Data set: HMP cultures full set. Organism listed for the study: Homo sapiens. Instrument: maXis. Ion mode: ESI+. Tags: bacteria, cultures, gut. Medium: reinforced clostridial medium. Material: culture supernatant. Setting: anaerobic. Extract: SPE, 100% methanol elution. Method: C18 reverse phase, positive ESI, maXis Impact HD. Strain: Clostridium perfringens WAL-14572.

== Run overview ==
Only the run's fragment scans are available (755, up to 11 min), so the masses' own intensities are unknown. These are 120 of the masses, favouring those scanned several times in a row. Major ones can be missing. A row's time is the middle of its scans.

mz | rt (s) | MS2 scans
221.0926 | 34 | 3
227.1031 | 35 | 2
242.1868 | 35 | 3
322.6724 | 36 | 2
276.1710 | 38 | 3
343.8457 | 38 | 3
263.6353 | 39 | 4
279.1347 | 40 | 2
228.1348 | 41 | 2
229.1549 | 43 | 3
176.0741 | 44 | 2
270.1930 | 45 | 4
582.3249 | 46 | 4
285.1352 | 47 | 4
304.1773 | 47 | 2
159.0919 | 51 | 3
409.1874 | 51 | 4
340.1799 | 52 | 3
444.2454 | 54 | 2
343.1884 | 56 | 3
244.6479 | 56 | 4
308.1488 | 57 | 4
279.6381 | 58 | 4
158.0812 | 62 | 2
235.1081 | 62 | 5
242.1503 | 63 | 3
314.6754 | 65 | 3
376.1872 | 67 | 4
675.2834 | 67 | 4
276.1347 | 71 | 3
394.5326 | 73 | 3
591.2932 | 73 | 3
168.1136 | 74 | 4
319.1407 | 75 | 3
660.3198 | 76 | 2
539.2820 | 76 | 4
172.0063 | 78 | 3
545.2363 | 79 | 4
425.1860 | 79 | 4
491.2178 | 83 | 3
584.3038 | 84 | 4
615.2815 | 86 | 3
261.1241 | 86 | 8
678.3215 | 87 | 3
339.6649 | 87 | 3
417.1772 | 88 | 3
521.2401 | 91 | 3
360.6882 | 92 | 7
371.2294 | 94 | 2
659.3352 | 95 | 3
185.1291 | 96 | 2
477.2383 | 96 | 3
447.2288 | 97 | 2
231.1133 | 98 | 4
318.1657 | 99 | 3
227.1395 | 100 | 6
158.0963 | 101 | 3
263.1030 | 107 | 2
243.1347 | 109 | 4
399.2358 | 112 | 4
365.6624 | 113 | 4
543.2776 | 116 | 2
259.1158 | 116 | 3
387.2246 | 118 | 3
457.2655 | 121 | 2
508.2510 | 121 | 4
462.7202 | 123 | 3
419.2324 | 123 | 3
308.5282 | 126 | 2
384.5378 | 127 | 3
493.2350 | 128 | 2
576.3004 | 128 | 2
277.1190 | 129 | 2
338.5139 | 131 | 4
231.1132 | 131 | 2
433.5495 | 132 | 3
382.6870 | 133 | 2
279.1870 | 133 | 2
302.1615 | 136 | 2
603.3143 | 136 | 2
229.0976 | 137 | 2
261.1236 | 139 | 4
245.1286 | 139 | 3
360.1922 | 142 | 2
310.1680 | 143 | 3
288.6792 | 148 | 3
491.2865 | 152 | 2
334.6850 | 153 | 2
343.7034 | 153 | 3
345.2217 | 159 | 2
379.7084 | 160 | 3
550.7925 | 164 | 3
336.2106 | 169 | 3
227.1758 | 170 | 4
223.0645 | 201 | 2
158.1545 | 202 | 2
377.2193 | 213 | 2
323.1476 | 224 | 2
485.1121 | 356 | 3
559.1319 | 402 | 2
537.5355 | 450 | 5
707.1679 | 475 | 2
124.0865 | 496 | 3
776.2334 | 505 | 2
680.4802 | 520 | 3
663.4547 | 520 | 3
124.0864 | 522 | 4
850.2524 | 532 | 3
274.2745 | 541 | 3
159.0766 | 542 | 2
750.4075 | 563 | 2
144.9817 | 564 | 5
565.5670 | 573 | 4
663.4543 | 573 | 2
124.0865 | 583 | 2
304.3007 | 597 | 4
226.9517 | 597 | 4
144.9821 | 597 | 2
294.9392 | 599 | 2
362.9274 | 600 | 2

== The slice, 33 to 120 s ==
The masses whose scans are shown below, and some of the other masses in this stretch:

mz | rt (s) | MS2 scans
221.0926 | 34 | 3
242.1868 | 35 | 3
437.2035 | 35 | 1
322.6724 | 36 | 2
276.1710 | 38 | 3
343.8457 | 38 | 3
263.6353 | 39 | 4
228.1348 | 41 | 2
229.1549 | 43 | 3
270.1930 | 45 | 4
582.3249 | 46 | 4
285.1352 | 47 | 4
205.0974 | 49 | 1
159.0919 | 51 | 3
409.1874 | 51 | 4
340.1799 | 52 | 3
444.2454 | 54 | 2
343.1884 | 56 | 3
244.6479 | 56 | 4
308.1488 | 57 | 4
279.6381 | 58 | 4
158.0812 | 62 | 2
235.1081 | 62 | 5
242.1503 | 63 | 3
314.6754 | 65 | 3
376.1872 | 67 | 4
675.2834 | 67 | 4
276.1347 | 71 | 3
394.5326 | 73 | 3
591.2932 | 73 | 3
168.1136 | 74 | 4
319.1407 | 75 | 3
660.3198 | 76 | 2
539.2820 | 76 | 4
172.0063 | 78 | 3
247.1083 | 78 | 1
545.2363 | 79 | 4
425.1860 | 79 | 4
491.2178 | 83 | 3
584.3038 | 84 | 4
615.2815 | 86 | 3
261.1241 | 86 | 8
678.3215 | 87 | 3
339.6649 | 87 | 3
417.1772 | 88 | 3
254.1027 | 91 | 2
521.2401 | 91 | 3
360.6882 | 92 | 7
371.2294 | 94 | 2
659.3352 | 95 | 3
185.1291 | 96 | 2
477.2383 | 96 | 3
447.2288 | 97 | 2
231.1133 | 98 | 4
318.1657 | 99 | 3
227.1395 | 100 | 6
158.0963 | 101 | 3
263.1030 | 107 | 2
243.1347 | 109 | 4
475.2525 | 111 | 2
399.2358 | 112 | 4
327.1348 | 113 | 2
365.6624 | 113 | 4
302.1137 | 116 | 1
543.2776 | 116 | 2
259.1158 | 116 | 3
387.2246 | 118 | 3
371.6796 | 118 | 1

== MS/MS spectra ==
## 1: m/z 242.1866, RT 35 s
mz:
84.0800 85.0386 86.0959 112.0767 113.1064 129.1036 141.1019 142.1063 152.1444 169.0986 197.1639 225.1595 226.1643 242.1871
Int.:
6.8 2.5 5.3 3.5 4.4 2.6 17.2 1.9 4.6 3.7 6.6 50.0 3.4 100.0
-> Likely formula C12H23N3O2 ([M+H]+, ion C12H24N3O2+).
Chance of each structure for C12H23N3O2 [M+H]+:
  3-(4-aminobutyl)-6-(2-methylpropyl)piperazine-2,5-dione, CC(C)CC1NC(=O)C(CCCCN)NC1=O 40%
  3-(4-aminobutyl)-6-[(2S)-butan-2-yl]piperazine-2,5-dione, CCC(C)C1NC(=O)C(CCCCN)NC1=O (in silico) 10%
  none of these 50%
Peaks:
  84.0800 C5H10N+
  85.0386 C3H5N2O+
  86.0959 C5H12N+
  113.1064 C6H13N2+
  141.1019 C7H13N2O+
  197.1639 C11H21N2O+ loss of CH3NO
  225.1595 C12H21N2O2+ loss of NH3
  242.1871 C12H24N3O2+ precursor

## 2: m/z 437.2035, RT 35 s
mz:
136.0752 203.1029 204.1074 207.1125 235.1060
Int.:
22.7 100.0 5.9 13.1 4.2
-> Likely formula C20H28N4O7 ([M+H]+, ion C20H29N4O7+).
Chance of each structure for C20H28N4O7 [M+H]+:
  CC(N)C(=O)NC(Cc1ccc(O)cc1)C(=O)N1CCCC1C(=O)NC(CO)C(=O)O (in silico) 21%
  none of these 79%
Peaks:
  136.0752 C8H10NO+
  203.1029 C8H15N2O4+
  207.1125 C11H15N2O2+
  235.1060 C12H15N2O3+

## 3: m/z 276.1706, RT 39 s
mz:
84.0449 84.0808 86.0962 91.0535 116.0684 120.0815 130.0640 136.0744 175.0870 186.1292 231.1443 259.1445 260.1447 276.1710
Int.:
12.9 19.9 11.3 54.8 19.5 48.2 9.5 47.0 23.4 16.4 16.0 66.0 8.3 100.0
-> Composition C15H22N3O2+; not identified further. Likely class: Carboxylic acids and derivatives.
Chance of each structure for C15H21N3O2 [M+H]+:
  3-(4-aminobutyl)-6-benzylpiperazine-2,5-dione, NCCCCC1NC(=O)C(Cc2ccccc2)NC1=O 41%
  none of these 59%
Peaks:
  84.0449 C4H6NO+
  84.0808 C5H10N+
  86.0962 C5H12N+
  91.0535 C7H7+
  120.0815 C8H10N+
  130.0640 C9H8N+
  136.0744 C8H10NO+
  175.0870 C10H11N2O+
  259.1445 C15H19N2O2+ loss of NH3
  276.1710 C15H22N3O2+ precursor

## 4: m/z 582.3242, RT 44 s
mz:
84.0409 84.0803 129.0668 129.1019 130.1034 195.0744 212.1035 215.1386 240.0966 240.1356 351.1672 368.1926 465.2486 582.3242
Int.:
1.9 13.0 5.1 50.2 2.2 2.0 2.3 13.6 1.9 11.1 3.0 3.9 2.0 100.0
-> Likely formula C26H43N7O8 ([M+H]+, ion C26H44N7O8+). Likely class: Polypeptides.
Peaks:
  84.0803 C5H10N+
  129.1019 C6H13N2O+
  215.1386 C10H19N2O3+
  351.1672 C16H23N4O5+
  368.1926 C16H26N5O5+
  582.3242 C26H44N7O8+ precursor

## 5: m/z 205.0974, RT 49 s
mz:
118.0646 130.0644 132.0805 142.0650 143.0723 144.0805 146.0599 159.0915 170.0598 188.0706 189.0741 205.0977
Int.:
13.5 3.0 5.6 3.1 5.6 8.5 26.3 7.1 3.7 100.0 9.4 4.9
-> Tryptophan, C11H12N2O2, [M+H]+, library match (level 2). SMILES NC(Cc1c[nH]c2ccccc12)C(=O)O The spectrum does not separate it from O=C(O)CNCc1c[nH]c2ccccc12.
Peaks:
  118.0646 C8H8N+ loss of C3H5NO2
  130.0644 C9H8N+ loss of C2H5NO2
  132.0805 C9H10N+ loss of C2H3NO2
  142.0650 C10H8N+ loss of CH5NO2
  144.0805 C10H10N+ loss of CH3NO2
  146.0599 C9H8NO+ loss of C2H5NO
  159.0915 C10H11N2+ loss of CH2O2
  170.0598 C11H8NO+ loss of H2O + NH3
  188.0706 C11H10NO2+ loss of NH3
  205.0977 C11H13N2O2+ precursor

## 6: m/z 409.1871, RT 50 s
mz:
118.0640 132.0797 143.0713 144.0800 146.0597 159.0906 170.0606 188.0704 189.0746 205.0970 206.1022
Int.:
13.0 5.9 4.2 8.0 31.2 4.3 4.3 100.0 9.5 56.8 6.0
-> Appears at about the same time as scan 5, and the two masses fit one molecule, C11H12N2O2, as [M+H]+ there and [2M+H]+ here. The ion is then C22H25N4O4+.
Peaks:
  118.0640 C8H8N+
  132.0797 C9H10N+
  144.0800 C10H10N+
  146.0597 C9H8NO+
  159.0906 C10H11N2+
  170.0606 C11H8NO+
  188.0704 C11H10NO2+
  205.0970 C11H13N2O2+

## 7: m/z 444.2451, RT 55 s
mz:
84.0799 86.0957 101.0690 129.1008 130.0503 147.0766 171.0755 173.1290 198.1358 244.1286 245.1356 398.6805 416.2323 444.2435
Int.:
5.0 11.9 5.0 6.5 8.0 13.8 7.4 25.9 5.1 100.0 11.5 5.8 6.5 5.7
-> Likely formula C19H33N5O7 ([M+H]+, ion C19H34N5O7+).
Chance of each structure for C19H33N5O7 [M+H]+:
  CCC(C)C(NC(=O)C(N)CO)C(=O)N1CCCC1C(=O)NC(CCC(N)=O)C(=O)O (in silico) 13%
  CC(C)CC(NC(=O)C(N)CO)C(=O)N1CCCC1C(=O)NC(CCC(N)=O)C(=O)O (in silico) 6%
  none of these 81%
Peaks:
  84.0799 C5H10N+
  86.0957 C5H12N+
  130.0503 C5H8NO3+
  147.0766 C5H11N2O3+
  171.0755 C7H11N2O3+
  173.1290 C8H17N2O2+
  244.1286 C10H18N3O4+
  444.2435 C19H34N5O7+ precursor

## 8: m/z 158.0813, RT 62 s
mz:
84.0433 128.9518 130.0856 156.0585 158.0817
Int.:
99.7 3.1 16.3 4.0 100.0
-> Likely formula C7H11NO3 ([M+H]+, ion C7H12NO3+).
Chance of each structure for C7H11NO3 [M+H]+:
  ethyl (2R)-5-hydroxy-3,4-dihydro-2H-pyrrole-2-carboxylate, CCOC(=O)C1CCC(=O)N1 28%
  none of these 72%
Peaks:
  84.0433 C4H6NO+ loss of C3H6O2
  130.0856 C6H12NO2+ loss of CO
  158.0817 C7H12NO3+ precursor

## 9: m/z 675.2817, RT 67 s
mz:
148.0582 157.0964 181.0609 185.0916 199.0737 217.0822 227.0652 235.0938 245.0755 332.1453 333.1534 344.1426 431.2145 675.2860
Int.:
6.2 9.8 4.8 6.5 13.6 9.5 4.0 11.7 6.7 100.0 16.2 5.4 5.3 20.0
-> Likely formula C27H42N6O14 ([M+H]+, ion C27H43N6O14+).
Peaks:
  157.0964 C7H13N2O2+
  181.0609 C8H9N2O3+
  185.0916 C8H13N2O3+
  235.0938 C9H11N6O2+
  332.1453 C13H22N3O7+
  675.2860 C27H43N6O14+ precursor

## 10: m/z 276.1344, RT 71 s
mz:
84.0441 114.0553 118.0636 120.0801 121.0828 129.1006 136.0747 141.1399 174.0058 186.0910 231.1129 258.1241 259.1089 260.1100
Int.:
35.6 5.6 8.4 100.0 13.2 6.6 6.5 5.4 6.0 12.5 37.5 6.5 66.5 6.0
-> Composition C14H18N3O3+; not identified further.
Peaks:
  84.0441 C4H6NO+
  114.0553 C5H8NO2+
  118.0636 C8H8N+
  120.0801 C8H10N+
  136.0747 C8H10NO+
  186.0910 C12H12NO+ loss of C2H6N2O2
  231.1129 C13H15N2O2+ loss of CH3NO
  258.1241 C14H16N3O2+ loss of H2O
  259.1089 C14H15N2O3+ loss of NH3

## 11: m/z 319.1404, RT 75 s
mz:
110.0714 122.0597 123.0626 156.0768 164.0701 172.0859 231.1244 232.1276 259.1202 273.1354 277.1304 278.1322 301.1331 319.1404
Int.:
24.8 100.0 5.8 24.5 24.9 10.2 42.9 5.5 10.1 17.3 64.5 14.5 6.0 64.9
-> Likely formula C15H18N4O4 ([M+H]+, ion C15H19N4O4+). Likely class: Carboxylic acids and derivatives.
Chance of each structure for C15H18N4O4 [M+H]+:
  CC(=O)c1cccn1CCC(=O)NC(Cc1cnc[nH]1)C(=O)O (in silico) 17%
  none of these 83%
Peaks:
  110.0714 C5H8N3+
  122.0597 C7H8NO+
  156.0768 C6H10N3O2+
  164.0701 C9H10NO2+
  172.0859 C10H10N3+
  231.1244 C12H15N4O+ loss of C3H4O3
  273.1354 C14H17N4O2+ loss of CH2O2
  319.1404 C15H19N4O4+ precursor

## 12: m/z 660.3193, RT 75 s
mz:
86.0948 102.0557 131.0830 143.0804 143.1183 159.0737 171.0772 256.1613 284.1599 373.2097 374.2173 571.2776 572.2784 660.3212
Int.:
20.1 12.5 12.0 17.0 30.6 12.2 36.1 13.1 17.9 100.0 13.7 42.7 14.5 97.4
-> Likely formula C27H45N7O12 ([M+H]+, ion C27H46N7O12+).
Peaks:
  102.0557 C4H8NO2+
  143.0804 C6H11N2O2+
  143.1183 C7H15N2O+
  171.0772 C7H11N2O3+
  256.1613 C7H22N5O5+
  660.3212 C27H46N7O12+ precursor

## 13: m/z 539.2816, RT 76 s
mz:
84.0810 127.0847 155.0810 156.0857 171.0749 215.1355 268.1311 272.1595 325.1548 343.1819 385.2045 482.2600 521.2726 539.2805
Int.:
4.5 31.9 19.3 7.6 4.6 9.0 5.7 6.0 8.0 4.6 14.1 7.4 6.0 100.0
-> Likely formula C24H38N6O8 ([M+H]+, ion C24H39N6O8+).
Chance of each structure for C24H38N6O8 [M+H]+:
  CC(C)C(NC(=O)C1CCCN1C(=O)CNC(=O)C1CC(O)CN1C(=O)C1CCCN1C(=O)CN)C(=O)O (in silico) 20%
  none of these 80%
Peaks:
  84.0810 C5H10N+
  155.0810 C7H11N2O2+
  272.1595 C12H22N3O4+
  482.2600 C22H36N5O7+ loss of C2H3NO
  521.2726 C24H37N6O7+ loss of H2O
  539.2805 C24H39N6O8+ precursor

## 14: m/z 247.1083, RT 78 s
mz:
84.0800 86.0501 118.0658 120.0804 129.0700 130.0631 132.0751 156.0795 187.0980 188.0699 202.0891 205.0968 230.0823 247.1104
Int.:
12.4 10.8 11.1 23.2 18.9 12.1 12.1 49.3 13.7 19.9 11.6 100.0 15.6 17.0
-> Likely formula C13H14N2O3 ([M+H]+, ion C13H15N2O3+).
Chance of each structure for C13H14N2O3 [M+H]+:
  N-Acetyltryptophan, CC(=O)NC(Cc1c[nH]c2ccccc12)C(=O)O 16%
  none of these 84%
Peaks:
  84.0800 C5H10N+
  118.0658 C8H8N+
  120.0804 C8H10N+
  129.0700 C10H9+
  156.0795 C11H10N+ loss of C2H5NO3
  187.0980 C12H13NO+•
  188.0699 C11H10NO2+ loss of C2H5NO
  205.0968 C11H13N2O2+ loss of C2H2O

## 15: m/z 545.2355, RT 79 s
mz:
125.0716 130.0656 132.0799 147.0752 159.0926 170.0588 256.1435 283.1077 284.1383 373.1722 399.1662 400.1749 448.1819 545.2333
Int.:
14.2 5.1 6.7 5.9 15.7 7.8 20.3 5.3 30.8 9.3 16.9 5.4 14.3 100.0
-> Likely formula C25H32N6O8 ([M+H]+, ion C25H33N6O8+).
Chance of each structure for C25H32N6O8 [M+H]+:
  NC(=O)CCC(NC(=O)C(CC(=O)O)NC(=O)C(Cc1c[nH]c2ccccc12)NC(=O)C1CCCN1)C(=O)O (in silico) 21%
  none of these 79%
Peaks:
  125.0716 C6H9N2O+
  130.0656 C9H8N+
  132.0799 C9H10N+
  147.0752 C5H11N2O3+
  170.0588 C11H8NO+
  256.1435 C15H18N3O+
  283.1077 C16H15N2O3+
  284.1383 C16H18N3O2+
  399.1662 C20H23N4O5+
  448.1819 C20H26N5O7+ loss of C5H7NO
  545.2333 C25H33N6O8+ precursor

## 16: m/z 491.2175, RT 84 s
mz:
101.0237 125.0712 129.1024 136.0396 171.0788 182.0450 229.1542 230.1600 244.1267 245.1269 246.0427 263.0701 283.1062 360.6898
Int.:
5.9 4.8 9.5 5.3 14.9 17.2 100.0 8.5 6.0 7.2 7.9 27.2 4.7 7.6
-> Likely formula C20H34N4O8S ([M+H]+, ion C20H35N4O8S+). Likely class: Polypeptides.
Peaks:
  101.0237 C4H5O3+
  125.0712 C6H9N2O+
  129.1024 C6H13N2O+
  136.0396 C7H6NO2+
  182.0450 C8H8NO4+
  229.1542 C11H21N2O3+
  245.1269 C14H17N2O2+
  246.0427 C9H12NO5S+
  283.1062 C8H19N4O5S+

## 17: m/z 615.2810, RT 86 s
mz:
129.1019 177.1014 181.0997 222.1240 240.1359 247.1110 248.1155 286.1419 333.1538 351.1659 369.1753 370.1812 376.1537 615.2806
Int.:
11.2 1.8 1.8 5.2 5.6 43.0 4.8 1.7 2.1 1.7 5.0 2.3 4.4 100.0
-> Likely formula C26H42N6O9S ([M+H]+, ion C26H43N6O9S+).
Chance of each structure for C26H42N6O9S [M+H]+:
  CSCCC(NC(=O)C1CCCN1C(=O)C(CCC(=O)O)NC(=O)C(CCCCN)NC(=O)C1CCC(=O)N1)C(=O)O (in silico) 21%
  none of these 79%
Peaks:
  129.1019 C6H13N2O+
  177.1014 C10H13N2O+
  222.1240 C11H16N3O2+
  369.1753 C16H25N4O6+
  615.2806 C26H43N6O9S+ precursor

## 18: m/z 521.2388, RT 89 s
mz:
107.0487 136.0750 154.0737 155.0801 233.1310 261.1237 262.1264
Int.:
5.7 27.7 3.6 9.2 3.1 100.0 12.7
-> Composition C28H33N4O6+; not identified further. Likely class: Carboxylic acids and derivatives.
Peaks:
  107.0487 C7H7O+
  136.0750 C8H10NO+
  155.0801 C7H11N2O2+
  261.1237 C14H17N2O3+

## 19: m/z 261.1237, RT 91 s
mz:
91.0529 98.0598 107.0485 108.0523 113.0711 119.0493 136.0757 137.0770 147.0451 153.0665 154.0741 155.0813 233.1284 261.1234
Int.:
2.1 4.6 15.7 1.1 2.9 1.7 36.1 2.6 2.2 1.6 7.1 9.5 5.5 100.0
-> Level 3: C14H16N2O3 | [M+H]+ | cyclo(tyrosyl-prolyl) or isomer | C12CCCN1C(=O)C(Cc1ccc(O)cc1)N=C2O.
Peaks:
  91.0529 C7H7+
  98.0598 C5H8NO+
  107.0485 C7H7O+
  113.0711 C5H9N2O+
  119.0493 C8H7O+
  136.0757 C8H10NO+
  153.0665 C7H9N2O2+
  154.0741 C7H10N2O2+•
  155.0813 C7H11N2O2+
  233.1284 C13H17N2O2+ loss of CO
  261.1234 C14H17N2O3+ precursor

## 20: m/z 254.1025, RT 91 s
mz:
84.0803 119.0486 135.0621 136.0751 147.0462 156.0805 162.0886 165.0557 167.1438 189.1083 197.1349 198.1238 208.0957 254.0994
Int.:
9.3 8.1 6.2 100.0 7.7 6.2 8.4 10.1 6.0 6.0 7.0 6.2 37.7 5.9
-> Tentatively N-Lactoyl-tyrosine (N-Lac-Tyr), CC(O)C(=O)NC(Cc1ccc(O)cc1)C(=O)O or a related isomer (C12H15NO5, [M+H]+).
Chance of each structure for C12H15NO5 [M+H]+:
  N-Lactoyl-tyrosine (N-Lac-Tyr), CC(O)C(=O)NC(Cc1ccc(O)cc1)C(=O)O 18%
  3-hydroxypropionyl tyrosine, O=C(CCO)NC(Cc1ccc(O)cc1)C(=O)O 10%
  COCC(=O)NC(Cc1ccc(O)cc1)C(=O)O 5%
  none of these 67%
Peaks:
  84.0803 C5H10N+
  119.0486 C8H7O+
  136.0751 C8H10NO+
  156.0805 C11H10N+
  165.0557 C12H7N+•
  208.0957 C11H14NO3+ loss of CH2O2
  254.0994 C12H16NO5+ precursor

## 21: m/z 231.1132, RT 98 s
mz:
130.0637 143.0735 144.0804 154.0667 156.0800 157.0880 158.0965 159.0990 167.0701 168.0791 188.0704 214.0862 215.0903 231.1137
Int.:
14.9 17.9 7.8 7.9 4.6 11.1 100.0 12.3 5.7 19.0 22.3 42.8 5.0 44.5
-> Tetrahydroharman-3-carboxylic acid, C13H14N2O2, [M+H]+, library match (level 2). SMILES CC1NC(C(=O)O)Cc2c1[nH]c1ccccc21.
Peaks:
  130.0637 C9H8N+ indolylmethyl (quinolinium)
  143.0735 C10H9N+•
  144.0804 C10H10N+ loss of C3H5NO2
  157.0880 C11H11N+•
  158.0965 C11H12N+ loss of C2H3NO2
  168.0791 C12H10N+ loss of CH5NO2
  188.0704 C11H10NO2+ loss of C2H5N
  214.0862 C13H12NO2+ loss of NH3
  231.1137 C13H15N2O2+ precursor

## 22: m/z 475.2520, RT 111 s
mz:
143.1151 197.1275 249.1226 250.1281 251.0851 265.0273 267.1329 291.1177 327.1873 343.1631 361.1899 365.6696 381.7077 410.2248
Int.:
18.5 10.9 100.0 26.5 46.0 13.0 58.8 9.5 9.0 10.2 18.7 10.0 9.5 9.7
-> Composition C22H36N4NaO6+; not identified further. This scan alone may not settle the call.
Peaks:
  197.1275 C10H17N2O2+
  251.0851 C20H11+
  327.1873 C14H28N2NaO5+

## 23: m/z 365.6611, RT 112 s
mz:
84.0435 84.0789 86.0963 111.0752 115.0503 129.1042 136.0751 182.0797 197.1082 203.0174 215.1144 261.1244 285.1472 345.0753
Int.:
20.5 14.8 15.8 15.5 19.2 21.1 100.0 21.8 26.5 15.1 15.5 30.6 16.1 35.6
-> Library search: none. No confident formula. Fragments with one fitting formula: 86.0963 C5H12N+.

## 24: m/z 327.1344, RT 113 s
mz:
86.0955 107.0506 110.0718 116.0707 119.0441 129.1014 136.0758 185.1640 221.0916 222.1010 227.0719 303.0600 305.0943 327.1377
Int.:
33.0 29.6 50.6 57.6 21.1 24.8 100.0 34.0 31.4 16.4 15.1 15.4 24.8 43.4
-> Tentative composition C18H19N2O4+.
Chance of each structure for C18H18N2O4 [M+H]+:
  O=C1NC(Cc2ccc(O)cc2)C(=O)NC1Cc1ccc(O)cc1 49%
  none of these 51%
Peaks:
  86.0955 C5H12N+
  116.0707 C5H10NO2+
  119.0441 C3H7N2O3+
  129.1014 C6H13N2O+
  136.0758 C8H10NO+
  221.0916 C11H13N2O3+
  227.0719 C17H9N+•

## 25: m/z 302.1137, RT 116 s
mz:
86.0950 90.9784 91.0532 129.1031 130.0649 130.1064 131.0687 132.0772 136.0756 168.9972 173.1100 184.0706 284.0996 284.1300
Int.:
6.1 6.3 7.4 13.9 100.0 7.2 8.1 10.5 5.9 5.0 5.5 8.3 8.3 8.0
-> Likely formula C15H15N3O4 ([M+H]+, ion C15H16N3O4+).
Peaks:
  91.0532 C7H7+
  130.0649 C9H8N+
  132.0772 C4H10N3O2+
  136.0756 C8H10NO+
  184.0706 C7H10N3O3+

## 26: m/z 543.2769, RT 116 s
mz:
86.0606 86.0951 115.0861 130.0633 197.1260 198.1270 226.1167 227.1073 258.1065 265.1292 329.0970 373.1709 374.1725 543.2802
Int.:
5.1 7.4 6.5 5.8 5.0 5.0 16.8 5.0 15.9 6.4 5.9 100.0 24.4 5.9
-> Likely formula C23H38N6O9 ([M+H]+, ion C23H39N6O9+). This scan alone may not settle the call.
Chance of each structure for C23H38N6O9 [M+H]+:
  CCC(C)C(NC(=O)CN)C(=O)N1CCCC1C(=O)NC(CCC(N)=O)C(=O)NC(CCC(=O)O)C(=O)O (in silico) 11%
  CC(C)CC(NC(=O)CN)C(=O)N1CCCC1C(=O)NC(CCC(N)=O)C(=O)NC(CCC(=O)O)C(=O)O (in silico) 9%
  none of these 80%
Peaks:
  86.0606 C4H8NO+
  86.0951 C5H12N+
  115.0861 C5H11N2O+
  198.1270 C14H16N+
  227.1073 C15H15O2+
  258.1065 C10H16N3O5+
  329.0970 C13H17N2O8+
  373.1709 C15H25N4O7+
  543.2802 C23H39N6O9+ precursor

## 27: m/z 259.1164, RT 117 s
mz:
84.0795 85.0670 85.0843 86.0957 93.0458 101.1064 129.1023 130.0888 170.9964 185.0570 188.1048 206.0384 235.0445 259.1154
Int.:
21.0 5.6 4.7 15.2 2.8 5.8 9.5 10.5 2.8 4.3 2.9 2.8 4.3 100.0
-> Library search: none. No confident formula. Fragments with one fitting formula: 101.1064 C5H13N2+, 86.0957 C5H12N+, 84.0795 C5H10N+.

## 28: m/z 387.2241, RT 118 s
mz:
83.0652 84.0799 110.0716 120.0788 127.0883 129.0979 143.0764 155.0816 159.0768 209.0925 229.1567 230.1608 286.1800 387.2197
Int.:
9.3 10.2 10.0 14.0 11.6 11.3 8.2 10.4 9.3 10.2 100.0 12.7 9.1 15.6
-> Tentative composition C17H31N4O6+.
Peaks:
  84.0799 C5H10N+
  110.0716 C5H8N3+
  155.0816 C7H11N2O2+
  159.0768 C6H11N2O3+
  209.0925 C10H13N2O3+
  387.2197 C17H31N4O6+ precursor

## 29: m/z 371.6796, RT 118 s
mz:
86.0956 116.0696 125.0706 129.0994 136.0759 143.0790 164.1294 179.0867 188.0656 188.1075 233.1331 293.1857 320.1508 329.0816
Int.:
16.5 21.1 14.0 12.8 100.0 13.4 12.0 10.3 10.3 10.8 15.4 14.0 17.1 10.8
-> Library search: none. No confident formula. Fragments with one fitting formula: 136.0759 C8H10NO+, 116.0696 C5H10NO2+, 86.0956 C5H12N+.

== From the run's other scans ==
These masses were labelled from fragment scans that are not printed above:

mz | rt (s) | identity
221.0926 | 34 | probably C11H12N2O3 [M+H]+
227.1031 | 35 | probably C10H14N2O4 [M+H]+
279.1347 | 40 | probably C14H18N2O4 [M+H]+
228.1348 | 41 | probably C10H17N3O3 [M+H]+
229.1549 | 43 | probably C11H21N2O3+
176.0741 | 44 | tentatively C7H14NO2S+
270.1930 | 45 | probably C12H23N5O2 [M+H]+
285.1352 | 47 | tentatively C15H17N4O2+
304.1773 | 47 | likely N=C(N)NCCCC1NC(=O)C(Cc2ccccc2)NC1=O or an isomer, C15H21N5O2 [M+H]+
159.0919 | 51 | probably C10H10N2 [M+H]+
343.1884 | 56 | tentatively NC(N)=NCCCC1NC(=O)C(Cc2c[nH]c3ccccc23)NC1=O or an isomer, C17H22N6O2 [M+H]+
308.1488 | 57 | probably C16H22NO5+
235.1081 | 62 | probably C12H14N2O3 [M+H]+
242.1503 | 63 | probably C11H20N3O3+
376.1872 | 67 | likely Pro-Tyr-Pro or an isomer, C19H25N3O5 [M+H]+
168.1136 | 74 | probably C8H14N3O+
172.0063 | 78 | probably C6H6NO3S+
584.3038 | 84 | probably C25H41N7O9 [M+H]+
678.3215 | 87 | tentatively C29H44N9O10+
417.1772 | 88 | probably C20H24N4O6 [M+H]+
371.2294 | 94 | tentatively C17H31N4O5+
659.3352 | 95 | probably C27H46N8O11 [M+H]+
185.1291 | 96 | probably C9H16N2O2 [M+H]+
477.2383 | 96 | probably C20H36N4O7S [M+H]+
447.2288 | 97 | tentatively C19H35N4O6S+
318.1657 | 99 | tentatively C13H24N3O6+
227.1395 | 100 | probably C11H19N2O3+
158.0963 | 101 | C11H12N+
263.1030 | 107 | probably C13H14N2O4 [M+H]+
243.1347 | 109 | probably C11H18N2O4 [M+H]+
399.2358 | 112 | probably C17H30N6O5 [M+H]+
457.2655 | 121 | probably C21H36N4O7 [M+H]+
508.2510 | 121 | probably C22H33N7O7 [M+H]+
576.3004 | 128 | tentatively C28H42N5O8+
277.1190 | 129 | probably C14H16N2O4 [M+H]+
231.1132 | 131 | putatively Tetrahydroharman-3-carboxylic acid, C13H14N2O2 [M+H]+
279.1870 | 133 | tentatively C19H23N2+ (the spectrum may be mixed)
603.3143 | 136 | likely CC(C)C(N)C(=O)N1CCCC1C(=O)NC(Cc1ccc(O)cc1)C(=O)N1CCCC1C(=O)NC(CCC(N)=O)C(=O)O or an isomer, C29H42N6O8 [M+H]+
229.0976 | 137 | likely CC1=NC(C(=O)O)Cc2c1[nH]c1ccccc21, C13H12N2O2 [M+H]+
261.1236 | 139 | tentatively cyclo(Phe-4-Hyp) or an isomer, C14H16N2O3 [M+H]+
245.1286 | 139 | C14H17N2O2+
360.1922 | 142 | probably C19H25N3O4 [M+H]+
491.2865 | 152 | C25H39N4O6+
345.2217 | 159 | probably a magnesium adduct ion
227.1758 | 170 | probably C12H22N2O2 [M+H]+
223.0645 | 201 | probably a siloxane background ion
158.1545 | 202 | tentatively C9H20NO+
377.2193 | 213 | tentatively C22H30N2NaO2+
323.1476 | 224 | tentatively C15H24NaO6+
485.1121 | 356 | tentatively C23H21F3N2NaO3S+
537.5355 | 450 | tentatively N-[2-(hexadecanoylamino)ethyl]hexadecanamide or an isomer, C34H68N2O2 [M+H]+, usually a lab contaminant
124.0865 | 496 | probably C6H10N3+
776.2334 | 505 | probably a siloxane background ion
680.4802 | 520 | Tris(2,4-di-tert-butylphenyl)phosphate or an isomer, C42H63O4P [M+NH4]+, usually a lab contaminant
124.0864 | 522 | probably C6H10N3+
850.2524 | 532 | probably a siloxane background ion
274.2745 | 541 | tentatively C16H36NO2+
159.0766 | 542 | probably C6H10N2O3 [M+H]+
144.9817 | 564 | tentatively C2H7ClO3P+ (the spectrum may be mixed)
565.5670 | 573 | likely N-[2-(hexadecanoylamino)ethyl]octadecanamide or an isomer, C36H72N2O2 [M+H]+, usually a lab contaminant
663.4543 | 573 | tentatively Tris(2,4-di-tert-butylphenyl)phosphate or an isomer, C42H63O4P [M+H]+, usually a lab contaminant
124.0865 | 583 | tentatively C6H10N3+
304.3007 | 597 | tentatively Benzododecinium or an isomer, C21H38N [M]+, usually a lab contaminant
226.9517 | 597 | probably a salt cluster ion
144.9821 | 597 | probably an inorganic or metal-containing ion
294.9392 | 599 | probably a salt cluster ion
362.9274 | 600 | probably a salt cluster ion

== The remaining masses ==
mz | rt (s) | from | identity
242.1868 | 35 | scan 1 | probably C12H23N3O2 [M+H]+
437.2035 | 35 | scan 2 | probably C20H28N4O7 [M+H]+
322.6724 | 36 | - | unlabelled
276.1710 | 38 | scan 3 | C15H22N3O2+
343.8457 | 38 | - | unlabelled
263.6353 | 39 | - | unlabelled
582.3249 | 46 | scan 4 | probably C26H43N7O8 [M+H]+
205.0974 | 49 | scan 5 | putatively Tryptophan or an isomer, C11H12N2O2 [M+H]+
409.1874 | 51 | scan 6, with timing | probably [2M+H]+ of the molecule that gives 205.0974 (putatively Tryptophan or an isomer)
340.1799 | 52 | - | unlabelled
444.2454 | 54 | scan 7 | probably C19H33N5O7 [M+H]+
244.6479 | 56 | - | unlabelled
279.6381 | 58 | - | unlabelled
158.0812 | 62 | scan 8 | probably C7H11NO3 [M+H]+
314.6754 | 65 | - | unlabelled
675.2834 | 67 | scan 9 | probably C27H42N6O14 [M+H]+
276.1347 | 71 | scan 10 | C14H18N3O3+
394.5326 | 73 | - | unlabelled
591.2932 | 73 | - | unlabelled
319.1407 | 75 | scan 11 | probably C15H18N4O4 [M+H]+
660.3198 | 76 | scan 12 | probably C27H45N7O12 [M+H]+
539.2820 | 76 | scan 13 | probably C24H38N6O8 [M+H]+
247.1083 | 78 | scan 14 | probably C13H14N2O3 [M+H]+
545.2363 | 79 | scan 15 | probably C25H32N6O8 [M+H]+
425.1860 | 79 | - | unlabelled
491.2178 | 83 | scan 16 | probably C20H34N4O8S [M+H]+
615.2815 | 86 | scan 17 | probably C26H42N6O9S [M+H]+
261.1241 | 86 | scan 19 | tentatively cyclo(tyrosyl-prolyl) or an isomer, C14H16N2O3 [M+H]+
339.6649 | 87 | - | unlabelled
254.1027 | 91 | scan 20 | tentatively N-Lactoyl-tyrosine (N-Lac-Tyr) or an isomer, C12H15NO5 [M+H]+
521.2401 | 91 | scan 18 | C28H33N4O6+
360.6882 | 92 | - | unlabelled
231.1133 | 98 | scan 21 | putatively Tetrahydroharman-3-carboxylic acid, C13H14N2O2 [M+H]+
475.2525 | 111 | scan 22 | probably C22H36N4NaO6+
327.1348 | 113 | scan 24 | tentatively C18H19N2O4+
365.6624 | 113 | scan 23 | unlabelled
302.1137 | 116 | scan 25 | probably C15H15N3O4 [M+H]+
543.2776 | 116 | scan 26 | probably C23H38N6O9 [M+H]+
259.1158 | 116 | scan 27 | unlabelled
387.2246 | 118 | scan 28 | tentatively C17H31N4O6+
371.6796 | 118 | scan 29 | unlabelled
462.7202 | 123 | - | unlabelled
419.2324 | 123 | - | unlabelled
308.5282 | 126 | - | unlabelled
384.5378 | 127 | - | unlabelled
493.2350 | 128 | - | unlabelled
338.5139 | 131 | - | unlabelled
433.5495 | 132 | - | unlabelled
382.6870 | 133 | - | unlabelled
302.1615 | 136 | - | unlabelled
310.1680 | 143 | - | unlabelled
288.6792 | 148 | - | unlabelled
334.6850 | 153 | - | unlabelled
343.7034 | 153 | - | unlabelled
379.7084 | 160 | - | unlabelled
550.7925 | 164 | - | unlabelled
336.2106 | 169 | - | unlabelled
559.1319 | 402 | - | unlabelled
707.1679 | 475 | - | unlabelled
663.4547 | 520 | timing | probably [M+H]+ of the molecule that gives 680.4802 (Tris(2,4-di-tert-butylphenyl)phosphate or an isomer), usually a lab contaminant
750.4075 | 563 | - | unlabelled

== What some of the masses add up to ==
- At 49 s, 2 masses probably come from one molecule, putatively Tryptophan or an isomer (C11H12N2O2): 205.0974 [M+H]+ and 409.1874 [2M+H]+.
- At 520 s, 2 masses probably come from one molecule, Tris(2,4-di-tert-butylphenyl)phosphate or an isomer (C42H63O4P), usually a lab contaminant: 680.4802 [M+NH4]+ and 663.4547 [M+H]+.